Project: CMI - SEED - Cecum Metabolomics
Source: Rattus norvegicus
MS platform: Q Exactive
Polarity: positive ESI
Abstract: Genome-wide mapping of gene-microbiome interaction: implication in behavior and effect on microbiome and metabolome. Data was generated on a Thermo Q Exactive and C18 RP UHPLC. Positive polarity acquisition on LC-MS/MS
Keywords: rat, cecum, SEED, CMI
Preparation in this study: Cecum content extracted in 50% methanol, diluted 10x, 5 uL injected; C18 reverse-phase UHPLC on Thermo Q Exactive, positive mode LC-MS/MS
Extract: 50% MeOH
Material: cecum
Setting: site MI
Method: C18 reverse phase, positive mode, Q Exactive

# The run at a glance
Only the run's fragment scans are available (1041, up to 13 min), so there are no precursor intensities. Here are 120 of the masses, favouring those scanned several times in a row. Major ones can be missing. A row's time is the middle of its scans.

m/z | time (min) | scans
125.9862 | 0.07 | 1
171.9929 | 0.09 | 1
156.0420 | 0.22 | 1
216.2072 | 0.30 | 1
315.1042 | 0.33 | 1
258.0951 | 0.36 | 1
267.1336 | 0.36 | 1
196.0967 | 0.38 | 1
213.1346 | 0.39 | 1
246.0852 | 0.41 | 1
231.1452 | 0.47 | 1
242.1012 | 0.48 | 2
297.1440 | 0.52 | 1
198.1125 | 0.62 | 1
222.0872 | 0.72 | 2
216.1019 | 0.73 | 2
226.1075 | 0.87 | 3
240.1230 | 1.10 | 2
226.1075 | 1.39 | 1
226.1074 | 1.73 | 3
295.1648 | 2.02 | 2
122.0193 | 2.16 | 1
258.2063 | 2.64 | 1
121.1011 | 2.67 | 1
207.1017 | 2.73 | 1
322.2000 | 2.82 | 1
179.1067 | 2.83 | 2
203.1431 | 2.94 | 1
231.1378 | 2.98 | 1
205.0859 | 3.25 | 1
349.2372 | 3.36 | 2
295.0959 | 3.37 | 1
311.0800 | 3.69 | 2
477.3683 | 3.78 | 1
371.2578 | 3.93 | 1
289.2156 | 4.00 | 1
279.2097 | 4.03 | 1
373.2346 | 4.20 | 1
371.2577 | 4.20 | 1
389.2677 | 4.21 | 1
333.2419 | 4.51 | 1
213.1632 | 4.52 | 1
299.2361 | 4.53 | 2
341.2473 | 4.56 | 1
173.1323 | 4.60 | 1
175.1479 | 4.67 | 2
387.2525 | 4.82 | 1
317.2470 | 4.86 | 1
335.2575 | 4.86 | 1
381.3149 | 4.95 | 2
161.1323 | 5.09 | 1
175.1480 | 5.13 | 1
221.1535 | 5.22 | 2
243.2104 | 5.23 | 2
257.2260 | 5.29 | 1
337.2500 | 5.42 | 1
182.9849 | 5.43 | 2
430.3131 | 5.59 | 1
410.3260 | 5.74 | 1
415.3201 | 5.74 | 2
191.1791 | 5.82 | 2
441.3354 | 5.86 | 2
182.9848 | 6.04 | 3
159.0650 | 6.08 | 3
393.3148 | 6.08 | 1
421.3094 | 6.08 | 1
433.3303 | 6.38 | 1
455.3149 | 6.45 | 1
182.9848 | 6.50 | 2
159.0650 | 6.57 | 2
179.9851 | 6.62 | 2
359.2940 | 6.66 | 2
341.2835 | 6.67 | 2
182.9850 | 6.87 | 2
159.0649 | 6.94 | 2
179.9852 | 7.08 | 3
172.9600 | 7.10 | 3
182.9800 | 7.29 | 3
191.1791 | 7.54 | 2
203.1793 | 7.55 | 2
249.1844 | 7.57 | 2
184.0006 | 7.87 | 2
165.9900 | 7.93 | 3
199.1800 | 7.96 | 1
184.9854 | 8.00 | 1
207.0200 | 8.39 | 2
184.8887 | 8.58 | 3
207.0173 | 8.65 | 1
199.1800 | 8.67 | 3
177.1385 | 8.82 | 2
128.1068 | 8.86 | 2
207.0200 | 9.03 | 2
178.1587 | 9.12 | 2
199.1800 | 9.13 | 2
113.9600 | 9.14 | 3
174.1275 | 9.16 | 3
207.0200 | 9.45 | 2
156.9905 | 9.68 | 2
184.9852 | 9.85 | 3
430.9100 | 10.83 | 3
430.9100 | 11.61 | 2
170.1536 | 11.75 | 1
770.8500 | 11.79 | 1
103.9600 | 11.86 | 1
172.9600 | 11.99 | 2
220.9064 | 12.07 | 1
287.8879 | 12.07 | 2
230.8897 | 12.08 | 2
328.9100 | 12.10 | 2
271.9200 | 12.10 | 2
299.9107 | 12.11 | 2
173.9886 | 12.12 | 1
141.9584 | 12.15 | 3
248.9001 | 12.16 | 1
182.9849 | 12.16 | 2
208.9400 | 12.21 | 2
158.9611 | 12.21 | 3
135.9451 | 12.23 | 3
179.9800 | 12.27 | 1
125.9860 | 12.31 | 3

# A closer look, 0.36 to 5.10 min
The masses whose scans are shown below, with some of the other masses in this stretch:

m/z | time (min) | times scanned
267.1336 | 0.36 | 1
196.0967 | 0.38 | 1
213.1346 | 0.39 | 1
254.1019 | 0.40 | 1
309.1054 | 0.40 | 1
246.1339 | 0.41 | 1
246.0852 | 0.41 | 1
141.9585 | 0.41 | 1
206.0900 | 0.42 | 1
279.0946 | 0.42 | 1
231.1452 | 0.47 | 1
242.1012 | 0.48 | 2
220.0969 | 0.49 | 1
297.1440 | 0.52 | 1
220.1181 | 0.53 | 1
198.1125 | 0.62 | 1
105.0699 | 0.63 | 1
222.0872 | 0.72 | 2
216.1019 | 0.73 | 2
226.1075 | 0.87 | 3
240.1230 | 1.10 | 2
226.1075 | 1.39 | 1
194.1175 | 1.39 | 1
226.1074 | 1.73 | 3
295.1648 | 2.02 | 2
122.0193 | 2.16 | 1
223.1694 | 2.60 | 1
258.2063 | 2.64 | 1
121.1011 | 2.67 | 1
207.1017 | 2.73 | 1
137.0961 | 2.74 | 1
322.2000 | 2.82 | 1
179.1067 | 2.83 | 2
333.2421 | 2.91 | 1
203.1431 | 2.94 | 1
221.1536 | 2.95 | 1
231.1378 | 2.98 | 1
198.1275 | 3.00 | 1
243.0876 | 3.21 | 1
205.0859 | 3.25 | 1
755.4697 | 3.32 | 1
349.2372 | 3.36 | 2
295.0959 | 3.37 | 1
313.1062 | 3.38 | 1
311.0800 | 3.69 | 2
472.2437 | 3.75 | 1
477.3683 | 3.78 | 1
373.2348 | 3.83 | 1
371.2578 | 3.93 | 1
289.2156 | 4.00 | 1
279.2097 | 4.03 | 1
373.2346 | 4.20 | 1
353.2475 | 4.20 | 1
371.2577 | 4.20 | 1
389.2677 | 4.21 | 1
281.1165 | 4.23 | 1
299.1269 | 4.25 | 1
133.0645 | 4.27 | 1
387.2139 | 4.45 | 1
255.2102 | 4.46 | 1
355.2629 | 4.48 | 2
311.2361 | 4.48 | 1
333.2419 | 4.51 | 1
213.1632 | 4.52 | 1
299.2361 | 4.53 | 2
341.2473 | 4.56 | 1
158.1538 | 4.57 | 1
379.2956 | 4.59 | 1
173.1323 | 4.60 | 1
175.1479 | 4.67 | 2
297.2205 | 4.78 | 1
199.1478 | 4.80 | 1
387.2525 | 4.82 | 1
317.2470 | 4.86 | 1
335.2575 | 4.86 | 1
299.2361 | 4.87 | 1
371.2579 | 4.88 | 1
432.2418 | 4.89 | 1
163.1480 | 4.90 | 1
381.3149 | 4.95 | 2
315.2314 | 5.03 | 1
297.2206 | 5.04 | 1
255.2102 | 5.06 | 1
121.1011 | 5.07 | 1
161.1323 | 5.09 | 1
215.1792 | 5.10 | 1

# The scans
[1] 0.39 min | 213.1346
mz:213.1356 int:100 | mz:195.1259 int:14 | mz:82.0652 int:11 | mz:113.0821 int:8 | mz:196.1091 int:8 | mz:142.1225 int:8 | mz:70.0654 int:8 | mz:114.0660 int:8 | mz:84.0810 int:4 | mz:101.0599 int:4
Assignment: The ion is C9H17N4O2+. Estimated probability 0.98.
Peak formulas, by exact mass:
  213.1356 = C9H17N4O2+ (precursor)
  142.1225 = C8H16NO+ loss of CHN3O
  114.0660 = C4H8N3O+ loss of C5H9NO
  113.0821 = C4H9N4+
  101.0599 = C5H9O2+
  84.0810 = C5H10N+
  82.0652 = C5H8N+
  70.0654 = C4H8N+

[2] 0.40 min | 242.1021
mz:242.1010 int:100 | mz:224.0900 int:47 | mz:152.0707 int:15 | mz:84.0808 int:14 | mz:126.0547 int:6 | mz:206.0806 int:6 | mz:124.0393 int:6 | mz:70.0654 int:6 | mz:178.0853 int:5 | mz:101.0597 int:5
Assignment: C11H16NO5+; most likely C11H15NO5 as [M+H]+. No structure assigned. Estimated probability 0.93.
Peak formulas, by exact mass:
  242.1010 = C11H16NO5+ (precursor)
  206.0806 = C11H12NO3+ loss of 2 H2O
  178.0853 = C10H12NO2+ loss of CH2O2 + H2O
  152.0707 = C8H10NO2+ loss of C3H6O3
  126.0547 = C6H8NO2+
  124.0393 = C6H6NO2+
  101.0597 = C5H9O2+
  84.0808 = C5H10N+
  70.0654 = C4H8N+

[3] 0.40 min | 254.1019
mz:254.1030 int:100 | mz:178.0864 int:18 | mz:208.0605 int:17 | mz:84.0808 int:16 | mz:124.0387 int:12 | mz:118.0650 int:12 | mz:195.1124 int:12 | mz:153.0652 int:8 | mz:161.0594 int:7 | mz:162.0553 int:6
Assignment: Tentative composition C12H16NO5+. This scan alone may not settle the call. Estimated probability 0.77.
Peak formulas, by exact mass:
  254.1030 = C12H16NO5+ (precursor)
  208.0605 = C10H10NO4+ loss of C2H6O
  178.0864 = C10H12NO2+ loss of C2H4O3
  162.0553 = C9H8NO2+ loss of C3H8O3
  161.0594 = C10H9O2+ loss of C2H7NO3
  124.0387 = C6H6NO2+
  118.0650 = C8H8N+
  84.0808 = C5H10N+

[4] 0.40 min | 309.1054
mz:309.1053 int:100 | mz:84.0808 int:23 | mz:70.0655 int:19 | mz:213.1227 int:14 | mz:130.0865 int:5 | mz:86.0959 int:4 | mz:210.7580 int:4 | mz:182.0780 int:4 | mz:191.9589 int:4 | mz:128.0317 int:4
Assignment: Ranked ion formulas (unconfirmed): C12H18N2NaO6+, score 0.12. By mass alone: 130.0865 C6H12NO2+, 86.0959 C5H12N+, 84.0808 C5H10N+, 70.0655 C4H8N+.

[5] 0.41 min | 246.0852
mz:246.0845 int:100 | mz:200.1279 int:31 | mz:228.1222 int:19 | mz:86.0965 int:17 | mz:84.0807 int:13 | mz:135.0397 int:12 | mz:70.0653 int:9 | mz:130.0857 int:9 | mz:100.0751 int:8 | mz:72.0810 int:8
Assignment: By mass alone: 130.0857 C6H12NO2+, 100.0751 C5H10NO+, 84.0807 C5H10N+, 72.0810 C4H10N+, 70.0653 C4H8N+.

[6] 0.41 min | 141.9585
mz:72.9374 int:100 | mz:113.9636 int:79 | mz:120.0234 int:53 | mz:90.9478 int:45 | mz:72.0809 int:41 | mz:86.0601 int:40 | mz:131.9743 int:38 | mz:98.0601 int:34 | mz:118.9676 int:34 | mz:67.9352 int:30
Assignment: Likely inorganic or metal-containing ion. Estimated probability 0.80.

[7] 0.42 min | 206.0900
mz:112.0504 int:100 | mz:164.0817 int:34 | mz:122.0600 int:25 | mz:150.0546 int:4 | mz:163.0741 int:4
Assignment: Ranked ion formulas (unconfirmed): C8H13N3NaO2+, score 0.11. By mass alone: 122.0600 C7H8NO+, 112.0504 C4H6N3O+.

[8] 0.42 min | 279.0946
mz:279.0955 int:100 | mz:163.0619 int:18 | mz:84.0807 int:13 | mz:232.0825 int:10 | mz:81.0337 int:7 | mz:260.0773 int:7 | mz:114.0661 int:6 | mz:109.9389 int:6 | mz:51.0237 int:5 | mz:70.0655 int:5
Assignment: Tentative composition C11H16N2NaO5+. Another ion of the same compound would help confirm this. Estimated probability 0.71.
Peak formulas, by exact mass:
  279.0955 = C11H16N2NaO5+ (precursor)
  232.0825 = C10H13N2NaO3+•
  163.0619 = C9H9NO2+•
  84.0807 = C5H10N+
  81.0337 = C5H5O+
  70.0655 = C4H8N+
  51.0237 = C4H3+

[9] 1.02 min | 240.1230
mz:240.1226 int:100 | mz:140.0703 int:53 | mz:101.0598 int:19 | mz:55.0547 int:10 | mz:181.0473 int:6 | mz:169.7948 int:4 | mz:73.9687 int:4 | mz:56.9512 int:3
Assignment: The ion is C12H18NO4+. Estimated probability 0.99.
Candidates for C12H17NO4 [M+H]+, with the chance of each:
  CCc1c(O)c(=O)ccn1CCCCC(=O)O (in silico): 0.17
  other: 0.83
Peak formulas, by exact mass:
  240.1226 = C12H18NO4+ (precursor)
  140.0703 = C7H10NO2+
  101.0598 = C5H9O2+
  55.0547 = C4H7+

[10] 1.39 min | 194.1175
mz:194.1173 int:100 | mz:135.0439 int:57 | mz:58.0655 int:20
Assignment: C11H16NO2+; most likely C11H15NO2 as [M+H]+. No structure assigned. Estimated probability 0.93.
Candidates for C11H15NO2 [M+H]+, with the chance of each:
  1,3-Benzodioxolylbutanamine, CCC(N)Cc1ccc2c(c1)OCO2: 0.11
  3-[[ethyl(methyl)amino]methyl]benzoic acid, CCN(C)Cc1cccc(C(=O)O)c1: 0.04
  other: 0.85
Peak formulas, by exact mass:
  194.1173 = C11H16NO2+ (precursor)
  135.0439 = C8H7O2+ loss of C3H9N
  58.0655 = C3H8N+

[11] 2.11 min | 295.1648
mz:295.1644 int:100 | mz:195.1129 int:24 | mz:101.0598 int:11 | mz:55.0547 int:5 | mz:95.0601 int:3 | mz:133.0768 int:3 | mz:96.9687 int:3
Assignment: The ion is C15H23N2O4+. Estimated probability 1.00.
Peak formulas, by exact mass:
  295.1644 = C15H23N2O4+ (precursor)
  195.1129 = C10H15N2O2+
  133.0768 = C8H9N2+
  101.0598 = C5H9O2+
  95.0601 = C5H7N2+
  55.0547 = C4H7+

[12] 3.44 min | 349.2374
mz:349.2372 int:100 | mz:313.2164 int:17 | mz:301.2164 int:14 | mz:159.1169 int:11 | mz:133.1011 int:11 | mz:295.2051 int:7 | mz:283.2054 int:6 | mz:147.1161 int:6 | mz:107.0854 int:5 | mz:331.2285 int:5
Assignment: The ion is C21H33O4+. Estimated probability 1.00.
Peak formulas, by exact mass:
  349.2372 = C21H33O4+ (precursor)
  313.2164 = C21H29O2+ loss of 2 H2O
  301.2164 = C20H29O2+ loss of CH4O2
  295.2051 = C21H27O+ loss of 3 H2O
  283.2054 = C20H27O+
  159.1169 = C12H15+
  147.1161 = C11H15+
  133.1011 = C10H13+
  107.0854 = C8H11+

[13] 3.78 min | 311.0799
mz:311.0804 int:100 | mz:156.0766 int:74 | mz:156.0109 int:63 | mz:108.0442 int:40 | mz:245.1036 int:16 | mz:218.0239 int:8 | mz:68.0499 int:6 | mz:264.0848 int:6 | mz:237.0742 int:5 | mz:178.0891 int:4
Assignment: Neutral formula C12H14N4O4S ([M+H]+); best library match Sulfadimethoxine, SMILES COc1cc(NS(=O)(=O)c2ccc(N)cc2)nc(OC)n1. Belongs to Benzenoids > Benzene and substituted derivatives.
Peak formulas, by exact mass:
  311.0804 = C12H15N4O4S+ (precursor)
  245.1036 = C12H13N4O2+ loss of H2O2S
  156.0766 = C6H10N3O2+ from *Nc1cc(OC)nc(OC)n1
  156.0109 = C6H6NO2S+ from *S(=O)(=O)c1ccc(N)cc1
  108.0442 = C6H6NO+

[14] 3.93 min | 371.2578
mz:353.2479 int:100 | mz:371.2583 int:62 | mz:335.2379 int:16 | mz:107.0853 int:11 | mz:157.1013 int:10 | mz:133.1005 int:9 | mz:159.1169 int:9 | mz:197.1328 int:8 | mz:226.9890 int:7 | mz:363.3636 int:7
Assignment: The ion is C24H35O3+. Estimated probability 1.00. Likely class: Steroids and steroid derivatives.
Peak formulas, by exact mass:
  371.2583 = C24H35O3+ (precursor)
  353.2479 = C24H33O2+ loss of H2O
  197.1328 = C15H17+
  159.1169 = C12H15+
  157.1013 = C12H13+
  133.1005 = C10H13+
  107.0853 = C8H11+

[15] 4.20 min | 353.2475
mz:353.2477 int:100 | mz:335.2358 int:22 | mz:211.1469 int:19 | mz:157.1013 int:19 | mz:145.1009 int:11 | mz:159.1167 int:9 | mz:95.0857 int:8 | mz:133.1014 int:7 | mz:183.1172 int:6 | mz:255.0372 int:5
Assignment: The ion is C24H33O2+. Estimated probability 0.96. Likely class: Steroids and steroid derivatives.
Peak formulas, by exact mass:
  353.2477 = C24H33O2+ (precursor)
  335.2358 = C24H31O+ loss of H2O
  183.1172 = C14H15+
  159.1167 = C12H15+
  157.1013 = C12H13+
  145.1009 = C11H13+
  133.1014 = C10H13+
  95.0857 = C7H11+

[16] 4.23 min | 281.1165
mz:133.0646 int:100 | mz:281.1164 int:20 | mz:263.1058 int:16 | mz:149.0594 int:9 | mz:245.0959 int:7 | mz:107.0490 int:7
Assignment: The ion is C18H17O3+. Estimated probability 0.98. Likely class: Furanoid lignans.
Peak formulas, by exact mass:
  281.1164 = C18H17O3+ (precursor)
  263.1058 = C18H15O2+ loss of H2O
  245.0959 = C18H13O+ loss of 2 H2O
  149.0594 = C9H9O2+
  133.0646 = C9H9O+
  107.0490 = C7H7O+

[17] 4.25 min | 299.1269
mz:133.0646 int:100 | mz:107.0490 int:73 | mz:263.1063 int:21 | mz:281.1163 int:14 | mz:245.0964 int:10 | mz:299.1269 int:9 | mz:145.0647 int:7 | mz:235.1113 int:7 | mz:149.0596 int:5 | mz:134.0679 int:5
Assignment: Putatively Enterolactone (C18H18O4, [M+H]+): O=C1OCC(Cc2cccc(O)c2)C1Cc1cccc(O)c1. (Lignans, neolignans and related compounds / Furanoid lignans).
Peak formulas, by exact mass:
  299.1269 = C18H19O4+ (precursor)
  281.1163 = C18H17O3+ loss of H2O
  263.1063 = C18H15O2+ loss of 2 H2O
  245.0964 = C18H13O+ loss of 3 H2O
  235.1113 = C17H15O+ loss of CH2O2 + H2O
  149.0596 = C9H9O2+
  145.0647 = C10H9O+
  133.0646 = C9H9O+
  107.0490 = C7H7O+ from *Cc1cccc(O)c1

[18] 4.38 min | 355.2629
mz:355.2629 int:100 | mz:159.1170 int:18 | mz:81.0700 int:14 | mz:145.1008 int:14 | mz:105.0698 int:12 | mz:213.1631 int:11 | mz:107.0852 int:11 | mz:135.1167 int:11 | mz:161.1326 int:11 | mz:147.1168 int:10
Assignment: The ion is C24H35O2+. Estimated probability 1.00. Likely class: Steroids and steroid derivatives.
Peak formulas, by exact mass:
  355.2629 = C24H35O2+ (precursor)
  213.1631 = C16H21+
  161.1326 = C12H17+
  159.1170 = C12H15+
  147.1168 = C11H15+
  145.1008 = C11H13+
  135.1167 = C10H15+
  107.0852 = C8H11+
  105.0698 = C8H9+
  81.0700 = C6H9+

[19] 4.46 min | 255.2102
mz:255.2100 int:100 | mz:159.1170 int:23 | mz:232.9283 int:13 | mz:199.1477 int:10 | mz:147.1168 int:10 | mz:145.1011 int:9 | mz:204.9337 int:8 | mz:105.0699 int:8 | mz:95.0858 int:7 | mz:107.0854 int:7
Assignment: The ion is C19H27+. Estimated probability 0.96.
Candidates, with the chance of each:
  Androsterone, CC12CCC3C(CCC4CC(O)CCC43C)C1CCC2=O as [M+H-2H2O]+: 0.27
  CC12C=CCC1C1C(O)CC3CC(O)CCC3(C)C1CC2 as [M+H-2H2O]+: 0.16
  CC12CCCCC1=CC=C1C2=CCC2(C)CCCC12 as [M+H]+: 0.04
  Cetadiol, CC12CCC3C(CC=C4CC(O)CCC43C)C1CC(O)C2 as [M+H-2H2O]+: 0.03
  other: 0.50
Peak formulas, by exact mass:
  255.2100 = C19H27+ (precursor)
  199.1477 = C15H19+ loss of C4H8
  159.1170 = C12H15+ loss of C7H12
  147.1168 = C11H15+
  145.1011 = C11H13+
  107.0854 = C8H11+
  105.0699 = C8H9+
  95.0858 = C7H11+

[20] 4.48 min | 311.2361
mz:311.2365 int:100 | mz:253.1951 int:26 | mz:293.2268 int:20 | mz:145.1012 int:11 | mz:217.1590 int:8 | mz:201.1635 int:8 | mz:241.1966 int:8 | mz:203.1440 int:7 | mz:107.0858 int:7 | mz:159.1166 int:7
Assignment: The ion is C22H31O+. Estimated probability 0.99.
Candidates for C22H32O2 [M+H-H2O]+, with the chance of each:
  CC(C=O)C1CCC2C3=CC=C4CC(O)CCC4(C)C3CCC21C: 0.30
  CC#CC1(O)CCC2C3CCC4CC(=O)CCC4(C)C3CCC21C: 0.03
  other: 0.67
Peak formulas, by exact mass:
  311.2365 = C22H31O+ (precursor)
  293.2268 = C22H29+ loss of H2O
  253.1951 = C19H25+ loss of C3H6O
  217.1590 = C15H21O+ loss of C7H10
  201.1635 = C15H21+
  159.1166 = C12H15+
  145.1012 = C11H13+
  107.0858 = C8H11+

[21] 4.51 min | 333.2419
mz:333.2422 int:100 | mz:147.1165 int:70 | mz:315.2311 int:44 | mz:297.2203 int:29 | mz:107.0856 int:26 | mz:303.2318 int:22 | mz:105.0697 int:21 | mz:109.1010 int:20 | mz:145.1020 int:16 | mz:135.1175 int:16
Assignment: C21H33O3+; most likely C21H32O3 as [M+H]+. No structure assigned. Estimated probability 0.85. Likely class: Steroids and steroid derivatives.
Peak formulas, by exact mass:
  333.2422 = C21H33O3+ (precursor)
  315.2311 = C21H31O2+ loss of H2O
  303.2318 = C20H31O2+ loss of CH2O
  297.2203 = C21H29O+ loss of 2 H2O
  147.1165 = C11H15+
  145.1020 = C11H13+
  135.1175 = C10H15+
  109.1010 = C8H13+
  107.0856 = C8H11+
  105.0697 = C8H9+

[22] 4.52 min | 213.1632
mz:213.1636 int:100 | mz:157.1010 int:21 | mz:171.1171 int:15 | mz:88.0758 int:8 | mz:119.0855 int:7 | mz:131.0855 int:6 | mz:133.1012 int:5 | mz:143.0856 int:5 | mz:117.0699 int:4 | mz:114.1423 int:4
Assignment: The ion is C16H21+. Estimated probability 1.00.
Candidates for C16H22O [M+H-H2O]+, with the chance of each:
  1,4a-dimethyl-2,3,4,9,10,10a-hexahydrophenanthren-1-ol, CC1(O)CCCC2(C)c3ccccc3CCC12: 0.06
  1,1,4a-trimethyl-3,4,9,9a-tetrahydro-2H-fluoren-9-ol, CC1(C)CCCC2(C)c3ccccc3C(O)C12: 0.06
  2,4a-dimethyl-1,3,4,9,10,10a-hexahydrophenanthren-2-ol, CC1(O)CCC2(C)c3ccccc3CCC2C1: 0.05
  other: 0.83
Peak formulas, by exact mass:
  213.1636 = C16H21+ (precursor)
  171.1171 = C13H15+ loss of C3H6
  157.1010 = C12H13+ loss of C4H8
  143.0856 = C11H11+ loss of C5H10
  133.1012 = C10H13+ loss of C6H8
  131.0855 = C10H11+ loss of C6H10
  119.0855 = C9H11+ loss of C7H10
  117.0699 = C9H9+ loss of C7H12

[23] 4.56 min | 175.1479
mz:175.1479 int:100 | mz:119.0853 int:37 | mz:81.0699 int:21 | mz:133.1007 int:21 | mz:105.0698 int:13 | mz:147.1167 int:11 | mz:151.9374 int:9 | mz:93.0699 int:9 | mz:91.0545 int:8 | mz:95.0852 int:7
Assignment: The ion is C13H19+. Estimated probability 1.00.
Peak formulas, by exact mass:
  175.1479 = C13H19+ (precursor)
  147.1167 = C11H15+ loss of C2H4
  133.1007 = C10H13+ loss of C3H6
  119.0853 = C9H11+ loss of C4H8
  105.0698 = C8H9+ loss of C5H10
  95.0852 = C7H11+ loss of C6H8
  93.0699 = C7H9+ loss of C6H10
  91.0545 = C7H7+ loss of C6H12
  81.0699 = C6H9+ loss of C7H10

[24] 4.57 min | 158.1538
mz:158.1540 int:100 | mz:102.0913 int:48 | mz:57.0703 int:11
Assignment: C9H20NO+; most likely C9H19NO as [M+H]+. No structure assigned. Estimated probability 0.98.
Peak formulas, by exact mass:
  158.1540 = C9H20NO+ (precursor)
  102.0913 = C5H12NO+ loss of C4H8
  57.0703 = C4H9+

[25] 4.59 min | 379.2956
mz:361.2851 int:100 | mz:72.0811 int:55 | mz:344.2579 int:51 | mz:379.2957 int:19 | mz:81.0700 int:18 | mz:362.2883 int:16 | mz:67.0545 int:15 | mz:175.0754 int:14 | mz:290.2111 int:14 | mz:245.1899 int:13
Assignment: C22H39N2O3+; most likely C22H38N2O3 as [M+H]+. No structure assigned. Estimated probability 0.90.
Peak formulas, by exact mass:
  379.2957 = C22H39N2O3+ (precursor)
  361.2851 = C22H37N2O2+ loss of H2O
  344.2579 = C22H34NO2+ loss of H2O + NH3
  290.2111 = C18H28NO2+ loss of C4H11NO
  245.1899 = C17H25O+
  175.0754 = C11H11O2+
  81.0700 = C6H9+
  72.0811 = C4H10N+
  67.0545 = C5H7+

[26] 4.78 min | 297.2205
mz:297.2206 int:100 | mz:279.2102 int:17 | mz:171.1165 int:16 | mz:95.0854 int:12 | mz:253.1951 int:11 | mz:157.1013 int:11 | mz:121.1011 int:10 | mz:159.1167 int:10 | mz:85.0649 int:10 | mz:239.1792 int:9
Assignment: The ion is C21H29O+. Estimated probability 0.96. Likely class: Steroids and steroid derivatives.
Peak formulas, by exact mass:
  297.2206 = C21H29O+ (precursor)
  279.2102 = C21H27+ loss of H2O
  253.1951 = C19H25+ loss of C2H4O
  239.1792 = C18H23+ loss of C3H6O
  171.1165 = C13H15+
  159.1167 = C12H15+
  157.1013 = C12H13+
  121.1011 = C9H13+
  95.0854 = C7H11+
  85.0649 = C5H9O+

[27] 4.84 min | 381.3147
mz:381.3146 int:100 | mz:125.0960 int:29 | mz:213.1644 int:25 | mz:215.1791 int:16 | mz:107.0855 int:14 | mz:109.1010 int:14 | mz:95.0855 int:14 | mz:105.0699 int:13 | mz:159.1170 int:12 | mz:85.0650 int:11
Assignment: The ion is C27H41O+. Estimated probability 1.00. Likely class: Steroids and steroid derivatives.
Peak formulas, by exact mass:
  381.3146 = C27H41O+ (precursor)
  215.1791 = C16H23+
  213.1644 = C16H21+
  159.1170 = C12H15+
  125.0960 = C8H13O+
  109.1010 = C8H13+
  107.0855 = C8H11+
  105.0699 = C8H9+
  95.0855 = C7H11+
  85.0650 = C5H9O+

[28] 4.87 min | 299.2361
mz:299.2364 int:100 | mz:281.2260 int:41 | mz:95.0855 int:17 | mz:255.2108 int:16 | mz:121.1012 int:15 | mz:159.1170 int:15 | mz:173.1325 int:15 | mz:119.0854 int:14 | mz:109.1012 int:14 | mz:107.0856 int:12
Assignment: The ion is C21H31O+. Estimated probability 1.00. Likely class: Steroids and steroid derivatives.
Peak formulas, by exact mass:
  299.2364 = C21H31O+ (precursor)
  281.2260 = C21H29+ loss of H2O
  255.2108 = C19H27+ loss of C2H4O
  173.1325 = C13H17+
  159.1170 = C12H15+
  121.1012 = C9H13+
  119.0854 = C9H11+
  109.1012 = C8H13+
  107.0856 = C8H11+
  95.0855 = C7H11+

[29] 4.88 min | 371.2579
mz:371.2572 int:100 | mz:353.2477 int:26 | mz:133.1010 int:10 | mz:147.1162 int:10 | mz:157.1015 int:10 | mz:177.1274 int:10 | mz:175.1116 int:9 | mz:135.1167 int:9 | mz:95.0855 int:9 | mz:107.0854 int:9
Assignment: The ion is C24H35O3+. Estimated probability 1.00. Likely class: Steroids and steroid derivatives.
Peak formulas, by exact mass:
  371.2572 = C24H35O3+ (precursor)
  353.2477 = C24H33O2+ loss of H2O
  177.1274 = C12H17O+
  175.1116 = C12H15O+
  157.1015 = C12H13+
  147.1162 = C11H15+
  135.1167 = C10H15+
  133.1010 = C10H13+
  107.0854 = C8H11+
  95.0855 = C7H11+

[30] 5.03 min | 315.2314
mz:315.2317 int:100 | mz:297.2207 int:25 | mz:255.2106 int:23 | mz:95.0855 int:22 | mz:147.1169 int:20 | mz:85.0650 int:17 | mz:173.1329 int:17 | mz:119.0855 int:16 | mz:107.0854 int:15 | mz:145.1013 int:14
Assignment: The ion is C21H31O2+. Estimated probability 1.00. Likely class: Steroids and steroid derivatives.
Peak formulas, by exact mass:
  315.2317 = C21H31O2+ (precursor)
  297.2207 = C21H29O+ loss of H2O
  255.2106 = C19H27+ loss of C2H4O2
  173.1329 = C13H17+
  147.1169 = C11H15+
  145.1013 = C11H13+
  119.0855 = C9H11+
  107.0854 = C8H11+
  95.0855 = C7H11+
  85.0650 = C5H9O+

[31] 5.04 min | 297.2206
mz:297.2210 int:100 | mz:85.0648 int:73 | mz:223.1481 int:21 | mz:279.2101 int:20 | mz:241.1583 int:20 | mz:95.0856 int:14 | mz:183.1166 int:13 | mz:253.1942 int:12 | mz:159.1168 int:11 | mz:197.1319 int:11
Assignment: The ion is C21H29O+. Estimated probability 0.96. Likely class: Steroids and steroid derivatives.
Peak formulas, by exact mass:
  297.2210 = C21H29O+ (precursor)
  279.2101 = C21H27+ loss of H2O
  253.1942 = C19H25+ loss of C2H4O
  241.1583 = C17H21O+ loss of C4H8
  223.1481 = C17H19+ loss of C4H10O
  197.1319 = C15H17+
  183.1166 = C14H15+
  159.1168 = C12H15+
  95.0856 = C7H11+
  85.0648 = C5H9O+

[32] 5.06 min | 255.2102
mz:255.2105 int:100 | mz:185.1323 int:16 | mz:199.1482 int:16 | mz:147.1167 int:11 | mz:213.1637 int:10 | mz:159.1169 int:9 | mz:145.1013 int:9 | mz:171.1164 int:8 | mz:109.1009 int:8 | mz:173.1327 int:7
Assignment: The ion is C19H27+. Estimated probability 1.00.
Peak formulas, by exact mass:
  255.2105 = C19H27+ (precursor)
  213.1637 = C16H21+ loss of C3H6
  199.1482 = C15H19+ loss of C4H8
  185.1323 = C14H17+ loss of C5H10
  173.1327 = C13H17+ loss of C6H10
  171.1164 = C13H15+ loss of C6H12
  159.1169 = C12H15+ loss of C7H12
  147.1167 = C11H15+
  145.1013 = C11H13+
  109.1009 = C8H13+

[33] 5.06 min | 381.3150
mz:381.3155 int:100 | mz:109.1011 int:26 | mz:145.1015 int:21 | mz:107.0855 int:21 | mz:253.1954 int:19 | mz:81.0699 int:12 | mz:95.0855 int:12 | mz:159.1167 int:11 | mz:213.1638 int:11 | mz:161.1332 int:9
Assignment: The ion is C27H41O+. Estimated probability 1.00. Likely class: Steroids and steroid derivatives.
Candidates, with the chance of each:
  Secalciferol, C=C1CCC(O)CC1=CC=C1CCCC2(C)C1CCC2C(C)CCC(O)C(C)(C)O as [M+H-2H2O]+: 0.21
  CC1=C(CCC(C)CO)OC2CC3C4CCC5CC(O)CCC5(C)C4CCC3(C)C12 as [M+H-2H2O]+: 0.09
  C=C(C)CC=CC(C)C1CCC2C3=CC=C4CC(O)CCC4(C)C3CCC21C as [M+H]+: 0.06
  CC(C=CC1CC1C)C1CCC2C3=CC=C4CC(O)CCC4(C)C3CCC21C as [M+H]+: 0.05
  Dormatinone, CC(CO)CCC(=O)C(C)C1CCC2C3CC=C4CC(O)CCC4(C)C3CCC12C as [M+H-2H2O]+: 0.04
  other: 0.55
Peak formulas, by exact mass:
  381.3155 = C27H41O+ (precursor)
  253.1954 = C19H25+
  213.1638 = C16H21+
  161.1332 = C12H17+
  159.1167 = C12H15+
  145.1015 = C11H13+
  109.1011 = C8H13+
  107.0855 = C8H11+
  95.0855 = C7H11+
  81.0699 = C6H9+

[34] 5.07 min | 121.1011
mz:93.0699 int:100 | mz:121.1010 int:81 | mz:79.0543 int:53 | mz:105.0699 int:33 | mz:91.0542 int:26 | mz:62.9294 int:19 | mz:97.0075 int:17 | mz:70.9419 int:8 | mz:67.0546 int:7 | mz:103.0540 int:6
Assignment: The ion is C9H13+. Estimated probability 1.00.
Peak formulas, by exact mass:
  121.1010 = C9H13+ (precursor)
  105.0699 = C8H9+ loss of CH4
  93.0699 = C7H9+ loss of C2H4
  91.0542 = C7H7+ loss of C2H6
  79.0543 = C6H7+ loss of C3H6
  67.0546 = C5H7+ loss of C4H6

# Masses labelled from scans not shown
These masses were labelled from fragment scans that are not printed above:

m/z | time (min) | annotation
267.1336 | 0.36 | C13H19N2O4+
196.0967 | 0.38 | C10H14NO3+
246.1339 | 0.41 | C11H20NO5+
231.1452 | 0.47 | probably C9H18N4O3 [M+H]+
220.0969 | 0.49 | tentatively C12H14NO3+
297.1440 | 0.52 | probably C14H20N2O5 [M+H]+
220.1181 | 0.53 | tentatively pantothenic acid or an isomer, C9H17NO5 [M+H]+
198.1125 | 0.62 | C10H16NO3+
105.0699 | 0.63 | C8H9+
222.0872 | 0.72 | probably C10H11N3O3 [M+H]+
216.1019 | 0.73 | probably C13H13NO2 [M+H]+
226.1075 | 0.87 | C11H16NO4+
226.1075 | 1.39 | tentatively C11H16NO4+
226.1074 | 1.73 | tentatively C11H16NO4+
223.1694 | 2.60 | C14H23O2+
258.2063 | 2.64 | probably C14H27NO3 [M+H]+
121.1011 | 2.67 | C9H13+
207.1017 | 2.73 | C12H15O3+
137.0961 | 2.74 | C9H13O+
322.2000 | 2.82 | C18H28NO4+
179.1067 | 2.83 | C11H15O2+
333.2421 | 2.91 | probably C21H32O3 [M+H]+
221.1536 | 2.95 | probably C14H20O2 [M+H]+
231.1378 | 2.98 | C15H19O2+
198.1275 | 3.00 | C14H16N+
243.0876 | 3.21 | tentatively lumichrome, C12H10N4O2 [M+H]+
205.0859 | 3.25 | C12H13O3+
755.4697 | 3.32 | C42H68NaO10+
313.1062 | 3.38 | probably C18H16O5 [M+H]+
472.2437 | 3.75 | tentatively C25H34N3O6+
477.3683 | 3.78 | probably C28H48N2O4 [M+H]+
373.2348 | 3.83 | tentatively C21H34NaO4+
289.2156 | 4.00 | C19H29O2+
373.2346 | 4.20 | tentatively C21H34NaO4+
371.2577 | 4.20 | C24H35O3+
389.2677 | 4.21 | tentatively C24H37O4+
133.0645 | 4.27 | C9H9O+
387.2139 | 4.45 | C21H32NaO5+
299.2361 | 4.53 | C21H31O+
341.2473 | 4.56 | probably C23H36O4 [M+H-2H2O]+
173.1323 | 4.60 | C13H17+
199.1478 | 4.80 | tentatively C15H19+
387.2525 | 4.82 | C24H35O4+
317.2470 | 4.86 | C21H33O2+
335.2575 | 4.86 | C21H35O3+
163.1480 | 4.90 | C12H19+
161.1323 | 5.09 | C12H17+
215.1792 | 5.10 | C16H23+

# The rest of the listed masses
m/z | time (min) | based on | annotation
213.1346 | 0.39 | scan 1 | C9H17N4O2+
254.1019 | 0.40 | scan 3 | tentatively C12H16NO5+
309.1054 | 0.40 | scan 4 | unknown
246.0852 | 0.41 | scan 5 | unknown
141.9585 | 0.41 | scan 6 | probably an inorganic or metal-containing ion
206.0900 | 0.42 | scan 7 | unknown
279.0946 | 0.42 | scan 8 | tentatively C11H16N2NaO5+
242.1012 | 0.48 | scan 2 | probably C11H15NO5 [M+H]+
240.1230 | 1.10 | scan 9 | C12H18NO4+
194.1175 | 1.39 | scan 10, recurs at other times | probably C11H15NO2 [M+H]+ (perhaps background, or a peak's tail)
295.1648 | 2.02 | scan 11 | C15H23N2O4+
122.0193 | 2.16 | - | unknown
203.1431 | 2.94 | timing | probably [M+H-H2O]+ of the molecule that gives 221.1536 (C14H20O2)
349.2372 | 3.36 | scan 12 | C21H33O4+
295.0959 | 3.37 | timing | probably [M+H-H2O]+ of the molecule that gives 313.1062 (C18H16O5)
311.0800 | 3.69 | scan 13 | putatively Sulfadimethoxine, C12H14N4O4S [M+H]+, often an added standard
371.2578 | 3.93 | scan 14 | C24H35O3+
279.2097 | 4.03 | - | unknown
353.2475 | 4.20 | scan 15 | C24H33O2+
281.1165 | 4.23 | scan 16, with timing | probably [M+H-H2O]+ of the molecule that gives 299.1269 (putatively Enterolactone)
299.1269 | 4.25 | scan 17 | putatively Enterolactone, C18H18O4 [M+H]+
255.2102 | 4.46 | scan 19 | C19H27+
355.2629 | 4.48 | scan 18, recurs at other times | C24H35O2+ (perhaps background, or a peak's tail)
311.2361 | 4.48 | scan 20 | C22H31O+
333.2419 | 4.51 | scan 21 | probably C21H32O3 [M+H]+
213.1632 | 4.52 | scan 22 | C16H21+
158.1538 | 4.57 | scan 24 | probably C9H19NO [M+H]+
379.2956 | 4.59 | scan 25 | probably C22H38N2O3 [M+H]+
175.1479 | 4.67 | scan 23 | C13H19+
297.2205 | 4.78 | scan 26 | C21H29O+
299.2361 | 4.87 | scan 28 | C21H31O+
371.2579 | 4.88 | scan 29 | C24H35O3+
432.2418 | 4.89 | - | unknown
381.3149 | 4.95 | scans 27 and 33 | C27H41O+
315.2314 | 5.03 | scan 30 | C21H31O2+
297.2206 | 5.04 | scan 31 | C21H29O+
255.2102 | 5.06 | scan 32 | C19H27+
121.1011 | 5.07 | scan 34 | C9H13+

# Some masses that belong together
- At 2.95 min, 2 masses probably come from one molecule, C14H20O2: 221.1536 [M+H]+ and 203.1431 [M+H-H2O]+.
- At 3.38 min, 2 masses probably come from one molecule, C18H16O5: 313.1062 [M+H]+ and 295.0959 [M+H-H2O]+.
- At 4.25 min, 2 masses probably come from one molecule, putatively Enterolactone (C18H18O4): 299.1269 [M+H]+ and 281.1165 [M+H-H2O]+.